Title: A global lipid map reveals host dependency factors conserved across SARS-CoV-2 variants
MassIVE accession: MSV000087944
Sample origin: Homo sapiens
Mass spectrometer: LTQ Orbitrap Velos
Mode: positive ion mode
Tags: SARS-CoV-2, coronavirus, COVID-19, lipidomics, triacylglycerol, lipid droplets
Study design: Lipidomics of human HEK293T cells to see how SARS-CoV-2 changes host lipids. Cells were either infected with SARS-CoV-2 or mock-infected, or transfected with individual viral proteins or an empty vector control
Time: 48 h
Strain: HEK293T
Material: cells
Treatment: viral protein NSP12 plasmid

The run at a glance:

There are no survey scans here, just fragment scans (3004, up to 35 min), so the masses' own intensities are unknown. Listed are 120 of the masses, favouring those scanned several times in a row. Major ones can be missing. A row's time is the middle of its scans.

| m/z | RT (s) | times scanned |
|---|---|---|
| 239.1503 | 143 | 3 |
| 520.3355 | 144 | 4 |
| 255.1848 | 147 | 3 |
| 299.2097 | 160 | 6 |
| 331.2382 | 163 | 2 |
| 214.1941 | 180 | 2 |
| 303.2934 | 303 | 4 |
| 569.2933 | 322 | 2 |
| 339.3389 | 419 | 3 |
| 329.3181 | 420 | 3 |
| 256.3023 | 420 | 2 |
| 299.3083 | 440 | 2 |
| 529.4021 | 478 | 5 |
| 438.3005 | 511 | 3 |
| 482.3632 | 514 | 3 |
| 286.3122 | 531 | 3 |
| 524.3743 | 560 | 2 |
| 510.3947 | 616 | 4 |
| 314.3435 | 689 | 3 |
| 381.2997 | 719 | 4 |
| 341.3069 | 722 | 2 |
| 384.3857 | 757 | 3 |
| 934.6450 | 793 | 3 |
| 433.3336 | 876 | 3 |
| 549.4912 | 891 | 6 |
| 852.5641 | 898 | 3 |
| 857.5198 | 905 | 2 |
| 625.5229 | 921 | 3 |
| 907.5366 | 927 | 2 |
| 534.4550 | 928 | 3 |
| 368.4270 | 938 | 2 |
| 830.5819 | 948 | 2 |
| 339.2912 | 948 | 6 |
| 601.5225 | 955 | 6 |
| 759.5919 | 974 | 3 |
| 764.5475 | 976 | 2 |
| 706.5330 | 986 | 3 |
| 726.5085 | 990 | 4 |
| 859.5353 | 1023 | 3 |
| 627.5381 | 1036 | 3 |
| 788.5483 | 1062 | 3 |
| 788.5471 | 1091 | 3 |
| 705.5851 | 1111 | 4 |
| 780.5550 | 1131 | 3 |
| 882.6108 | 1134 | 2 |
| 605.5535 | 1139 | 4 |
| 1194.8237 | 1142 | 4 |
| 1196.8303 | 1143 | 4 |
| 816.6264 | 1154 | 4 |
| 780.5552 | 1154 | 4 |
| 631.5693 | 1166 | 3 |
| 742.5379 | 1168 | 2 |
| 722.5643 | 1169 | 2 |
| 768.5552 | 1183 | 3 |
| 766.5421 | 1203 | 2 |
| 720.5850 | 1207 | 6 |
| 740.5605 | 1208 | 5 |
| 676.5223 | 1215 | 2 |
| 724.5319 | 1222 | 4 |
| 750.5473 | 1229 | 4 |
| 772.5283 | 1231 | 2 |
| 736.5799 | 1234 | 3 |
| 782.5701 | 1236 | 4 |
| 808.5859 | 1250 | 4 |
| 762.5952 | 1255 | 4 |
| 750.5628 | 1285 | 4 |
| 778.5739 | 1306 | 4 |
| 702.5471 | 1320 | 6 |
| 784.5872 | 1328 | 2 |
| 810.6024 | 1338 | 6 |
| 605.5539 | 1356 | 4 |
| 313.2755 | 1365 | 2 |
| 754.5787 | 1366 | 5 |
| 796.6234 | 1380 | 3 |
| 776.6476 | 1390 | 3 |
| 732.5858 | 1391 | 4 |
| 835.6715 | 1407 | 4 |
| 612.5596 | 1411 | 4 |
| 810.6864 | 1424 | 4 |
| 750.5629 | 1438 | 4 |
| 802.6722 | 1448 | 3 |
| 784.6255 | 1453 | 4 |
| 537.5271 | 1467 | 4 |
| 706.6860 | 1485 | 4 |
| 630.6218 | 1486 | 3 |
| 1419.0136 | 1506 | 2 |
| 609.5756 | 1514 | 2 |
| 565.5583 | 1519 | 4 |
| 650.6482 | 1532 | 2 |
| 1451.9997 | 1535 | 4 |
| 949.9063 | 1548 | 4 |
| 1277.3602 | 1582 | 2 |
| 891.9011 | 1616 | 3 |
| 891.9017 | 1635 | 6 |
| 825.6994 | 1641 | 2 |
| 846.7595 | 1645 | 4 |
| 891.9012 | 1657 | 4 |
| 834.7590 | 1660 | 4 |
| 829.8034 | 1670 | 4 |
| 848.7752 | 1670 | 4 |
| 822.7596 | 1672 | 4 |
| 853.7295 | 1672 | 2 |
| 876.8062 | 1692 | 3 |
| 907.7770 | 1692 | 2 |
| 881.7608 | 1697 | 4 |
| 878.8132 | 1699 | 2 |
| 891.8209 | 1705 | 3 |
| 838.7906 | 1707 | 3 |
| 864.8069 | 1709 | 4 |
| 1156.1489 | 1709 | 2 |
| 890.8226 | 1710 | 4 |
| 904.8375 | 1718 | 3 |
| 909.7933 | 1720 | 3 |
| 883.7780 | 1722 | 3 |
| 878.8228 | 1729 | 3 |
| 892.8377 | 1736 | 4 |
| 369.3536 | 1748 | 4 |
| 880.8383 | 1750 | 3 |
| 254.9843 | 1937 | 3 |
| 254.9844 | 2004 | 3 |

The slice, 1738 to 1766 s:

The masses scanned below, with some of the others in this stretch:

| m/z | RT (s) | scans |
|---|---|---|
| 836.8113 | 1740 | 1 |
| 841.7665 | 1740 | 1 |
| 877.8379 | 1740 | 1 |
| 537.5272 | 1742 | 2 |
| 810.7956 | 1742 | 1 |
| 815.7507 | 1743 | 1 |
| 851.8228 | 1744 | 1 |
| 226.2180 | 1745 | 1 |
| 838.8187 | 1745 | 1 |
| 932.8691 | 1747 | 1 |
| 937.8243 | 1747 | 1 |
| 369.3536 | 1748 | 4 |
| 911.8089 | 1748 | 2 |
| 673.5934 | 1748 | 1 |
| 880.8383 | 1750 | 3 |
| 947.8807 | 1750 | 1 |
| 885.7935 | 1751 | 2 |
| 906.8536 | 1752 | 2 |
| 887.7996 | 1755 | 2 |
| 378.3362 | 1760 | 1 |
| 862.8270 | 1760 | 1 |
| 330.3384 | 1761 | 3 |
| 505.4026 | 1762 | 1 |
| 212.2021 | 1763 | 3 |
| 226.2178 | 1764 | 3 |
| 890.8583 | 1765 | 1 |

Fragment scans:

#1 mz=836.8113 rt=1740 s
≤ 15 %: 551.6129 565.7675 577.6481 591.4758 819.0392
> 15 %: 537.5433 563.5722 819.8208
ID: Ion formula C53H106NO5+; adduct and structure open. This scan alone may not settle the call.

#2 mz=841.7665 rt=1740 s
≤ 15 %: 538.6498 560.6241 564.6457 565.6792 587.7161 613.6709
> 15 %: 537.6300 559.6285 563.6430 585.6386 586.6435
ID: Ion formula probably C53H102NaO5+. This ion alone may not settle the call.

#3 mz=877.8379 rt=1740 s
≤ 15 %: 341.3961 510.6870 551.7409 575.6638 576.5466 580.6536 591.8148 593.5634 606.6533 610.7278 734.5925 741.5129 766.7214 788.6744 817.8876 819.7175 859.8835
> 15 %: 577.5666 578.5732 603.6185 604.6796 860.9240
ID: Ion formula probably C55H109N2O5+. This scan alone may not settle the call.

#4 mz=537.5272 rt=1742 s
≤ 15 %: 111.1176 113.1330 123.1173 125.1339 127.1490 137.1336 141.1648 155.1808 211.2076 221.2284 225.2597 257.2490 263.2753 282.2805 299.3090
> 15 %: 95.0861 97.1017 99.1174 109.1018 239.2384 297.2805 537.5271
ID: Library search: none. Candidate ion formulas, none certain: C35H69O3+, score 0.89. If right, neutral C35H68O3, [M+H]+. Assuming C35H69O3+: fragment formulas: 297.2805 C19H37O2+, 263.2753 C19H35+, 257.2490 C16H33O2+, 239.2384 C16H31O+, 225.2597 C16H33+, 221.2284 C16H29+, 211.2076 C14H27O+, 155.1808 C11H23+, 141.1648 C10H21+, 137.1336 C10H17+, 127.1490 C9H19+, 125.1339 C9H17+, 123.1173 C9H15+, 113.1330 C8H17+, 111.1176 C8H15+, 109.1018 C8H13+, 99.1174 C7H15+, 97.1017 C7H13+, 95.0861 C7H11+.

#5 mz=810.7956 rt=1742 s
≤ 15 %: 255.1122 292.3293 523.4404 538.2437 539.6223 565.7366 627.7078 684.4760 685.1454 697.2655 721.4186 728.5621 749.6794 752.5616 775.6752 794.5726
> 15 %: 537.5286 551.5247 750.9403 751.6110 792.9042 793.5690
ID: Ion formula probably C51H104NO5+.

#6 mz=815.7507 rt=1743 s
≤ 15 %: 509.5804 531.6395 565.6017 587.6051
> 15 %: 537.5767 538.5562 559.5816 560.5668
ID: Ion formula probably C51H100NaO5+. This ion alone may not settle the call.

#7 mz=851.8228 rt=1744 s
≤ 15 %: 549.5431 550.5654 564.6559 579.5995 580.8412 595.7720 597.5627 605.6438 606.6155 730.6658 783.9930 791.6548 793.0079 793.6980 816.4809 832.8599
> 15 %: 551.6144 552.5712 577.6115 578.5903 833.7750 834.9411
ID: Ion formula probably C53H107N2O5+. This scan alone may not settle the call.

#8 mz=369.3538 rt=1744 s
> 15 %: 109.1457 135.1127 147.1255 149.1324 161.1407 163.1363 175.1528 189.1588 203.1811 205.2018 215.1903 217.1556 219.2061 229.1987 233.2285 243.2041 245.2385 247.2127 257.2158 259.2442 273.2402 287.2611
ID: Ion formula C27H45+; adduct and structure open. This scan alone may not settle the call. Some main peaks are unassigned, so the spectrum may be mixed.

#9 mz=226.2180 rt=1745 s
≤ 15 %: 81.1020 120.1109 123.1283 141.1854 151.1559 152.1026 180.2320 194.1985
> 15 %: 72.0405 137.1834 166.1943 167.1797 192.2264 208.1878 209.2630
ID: Ion formula probably C14H28NO+. This scan alone may not settle the call. Some main peaks are unassigned, so the spectrum may be mixed.

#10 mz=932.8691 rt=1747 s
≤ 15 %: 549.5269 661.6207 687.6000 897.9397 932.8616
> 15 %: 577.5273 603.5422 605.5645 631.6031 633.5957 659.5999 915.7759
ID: Ion formula C59H114NO6+; adduct and structure open.

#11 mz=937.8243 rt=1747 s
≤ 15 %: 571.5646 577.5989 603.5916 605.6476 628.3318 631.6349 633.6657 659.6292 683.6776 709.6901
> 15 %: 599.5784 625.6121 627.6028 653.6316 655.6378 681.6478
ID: Ion formula C59H110NaO6+; adduct and structure open. This scan alone may not settle the call.

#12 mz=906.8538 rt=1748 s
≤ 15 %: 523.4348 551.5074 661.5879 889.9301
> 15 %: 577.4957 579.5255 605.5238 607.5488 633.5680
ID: Ion formula C57H112NO6+; adduct and structure open. Some main peaks are unassigned, so the spectrum may be mixed.

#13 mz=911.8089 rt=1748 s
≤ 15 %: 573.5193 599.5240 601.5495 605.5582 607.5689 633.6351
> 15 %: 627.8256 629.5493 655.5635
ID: Ion formula probably C57H108NaO6+. This scan alone may not settle the call.

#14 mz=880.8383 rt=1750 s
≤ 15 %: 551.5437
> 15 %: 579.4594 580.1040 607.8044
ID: Ion formula probably C55H110NO6+. Some main peaks are unassigned, so the spectrum may be mixed.

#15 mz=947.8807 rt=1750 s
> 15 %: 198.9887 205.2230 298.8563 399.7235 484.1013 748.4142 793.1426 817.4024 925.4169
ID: Ion formula probably C59H115N2O6+. This ion alone may not settle the call.

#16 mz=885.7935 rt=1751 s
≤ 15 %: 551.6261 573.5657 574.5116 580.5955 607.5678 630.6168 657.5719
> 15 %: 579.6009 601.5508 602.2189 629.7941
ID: Ion formula C55H106NaO6+; adduct and structure open. This scan alone may not settle the call.

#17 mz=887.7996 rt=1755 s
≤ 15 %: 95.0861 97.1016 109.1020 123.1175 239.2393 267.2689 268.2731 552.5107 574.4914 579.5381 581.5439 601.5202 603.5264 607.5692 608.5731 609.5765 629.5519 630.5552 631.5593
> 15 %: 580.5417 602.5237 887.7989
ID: Ion formula probably C55H106NaO6+. What was isolated is the M+2 isotope of that ion.

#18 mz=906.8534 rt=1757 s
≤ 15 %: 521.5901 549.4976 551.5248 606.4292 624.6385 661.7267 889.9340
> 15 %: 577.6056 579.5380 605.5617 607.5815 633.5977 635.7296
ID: Ion formula C57H112NO6+; adduct and structure open.

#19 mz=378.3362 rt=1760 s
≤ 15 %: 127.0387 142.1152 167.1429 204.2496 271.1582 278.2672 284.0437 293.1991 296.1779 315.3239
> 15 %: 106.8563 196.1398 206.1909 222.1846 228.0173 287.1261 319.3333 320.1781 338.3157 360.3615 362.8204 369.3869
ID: Ion formula C22H45NNaO2+; adduct and structure open. This ion alone may not settle the call. Some main peaks are unassigned, so the spectrum may be mixed.

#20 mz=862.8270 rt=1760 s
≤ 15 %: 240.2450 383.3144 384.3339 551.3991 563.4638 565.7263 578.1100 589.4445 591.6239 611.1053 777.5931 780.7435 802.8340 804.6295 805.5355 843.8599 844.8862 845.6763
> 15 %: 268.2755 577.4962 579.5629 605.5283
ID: Ion formula probably C55H108NO5+. This scan alone may not settle the call. Some main peaks are unassigned, so the spectrum may be mixed.

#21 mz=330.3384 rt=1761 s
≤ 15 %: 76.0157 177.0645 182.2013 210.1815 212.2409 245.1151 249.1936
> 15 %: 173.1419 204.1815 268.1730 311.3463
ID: Ion formula probably C20H44NO2+. Some main peaks are unassigned, so the spectrum may be mixed.

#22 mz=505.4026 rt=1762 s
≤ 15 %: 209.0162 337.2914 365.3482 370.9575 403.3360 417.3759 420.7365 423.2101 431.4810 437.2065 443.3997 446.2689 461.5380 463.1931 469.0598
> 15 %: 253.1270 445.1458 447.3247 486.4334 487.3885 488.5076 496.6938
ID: Ion formula probably C30H53N2O4+. This scan alone may not settle the call. Some main peaks are unassigned, so the spectrum may be mixed.

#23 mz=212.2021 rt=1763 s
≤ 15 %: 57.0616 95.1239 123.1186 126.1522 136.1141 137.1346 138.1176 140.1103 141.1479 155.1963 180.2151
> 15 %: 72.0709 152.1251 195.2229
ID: Ion formula probably C13H26NO+. Some main peaks are unassigned, so the spectrum may be mixed.

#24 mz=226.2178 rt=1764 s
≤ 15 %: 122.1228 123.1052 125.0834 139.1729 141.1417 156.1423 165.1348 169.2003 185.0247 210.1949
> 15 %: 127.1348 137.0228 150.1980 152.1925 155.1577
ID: Ion formula probably C14H28NO+. This scan alone may not settle the call. Some main peaks are unassigned, so the spectrum may be mixed.

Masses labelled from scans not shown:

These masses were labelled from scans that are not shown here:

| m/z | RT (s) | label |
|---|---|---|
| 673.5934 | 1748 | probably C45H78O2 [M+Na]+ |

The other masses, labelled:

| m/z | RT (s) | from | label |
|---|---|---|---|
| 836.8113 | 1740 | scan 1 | probably C53H106NO5+ |
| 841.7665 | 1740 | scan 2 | tentatively C53H102NaO5+ |
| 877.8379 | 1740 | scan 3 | tentatively C55H109N2O5+ |
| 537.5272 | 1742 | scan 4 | unknown |
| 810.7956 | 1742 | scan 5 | tentatively C51H104NO5+ |
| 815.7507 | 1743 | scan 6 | tentatively C51H100NaO5+ |
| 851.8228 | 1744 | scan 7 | tentatively C53H107N2O5+ |
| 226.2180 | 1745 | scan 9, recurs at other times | tentatively C14H28NO+ (the spectrum may be mixed) (perhaps background, or a peak's tail) |
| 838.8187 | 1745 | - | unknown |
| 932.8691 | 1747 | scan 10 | probably C59H114NO6+ |
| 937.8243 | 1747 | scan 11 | probably C59H110NaO6+ |
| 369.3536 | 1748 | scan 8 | probably C27H45+ (the spectrum may be mixed) |
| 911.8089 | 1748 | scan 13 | tentatively C57H108NaO6+ |
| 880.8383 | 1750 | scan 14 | tentatively C55H110NO6+ (the spectrum may be mixed) |
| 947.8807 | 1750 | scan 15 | tentatively C59H115N2O6+ |
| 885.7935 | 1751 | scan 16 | probably C55H106NaO6+ |
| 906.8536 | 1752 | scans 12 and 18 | probably C57H112NO6+ (the spectrum may be mixed) |
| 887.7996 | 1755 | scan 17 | perhaps an isotope peak of C55H106NaO6+ |
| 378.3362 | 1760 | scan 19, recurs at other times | probably C22H45NNaO2+ (the spectrum may be mixed) (perhaps background, or a peak's tail) |
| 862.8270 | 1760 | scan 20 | tentatively C55H108NO5+ (the spectrum may be mixed) |
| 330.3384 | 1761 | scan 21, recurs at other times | tentatively C20H44NO2+ (the spectrum may be mixed) (perhaps background, or a peak's tail) |
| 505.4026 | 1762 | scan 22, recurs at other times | tentatively C30H53N2O4+ (the spectrum may be mixed) (perhaps background, or a peak's tail) |
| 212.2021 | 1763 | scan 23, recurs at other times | tentatively C13H26NO+ (the spectrum may be mixed) (perhaps background, or a peak's tail) |
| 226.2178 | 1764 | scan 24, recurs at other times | tentatively C14H28NO+ (the spectrum may be mixed) (perhaps background, or a peak's tail) |
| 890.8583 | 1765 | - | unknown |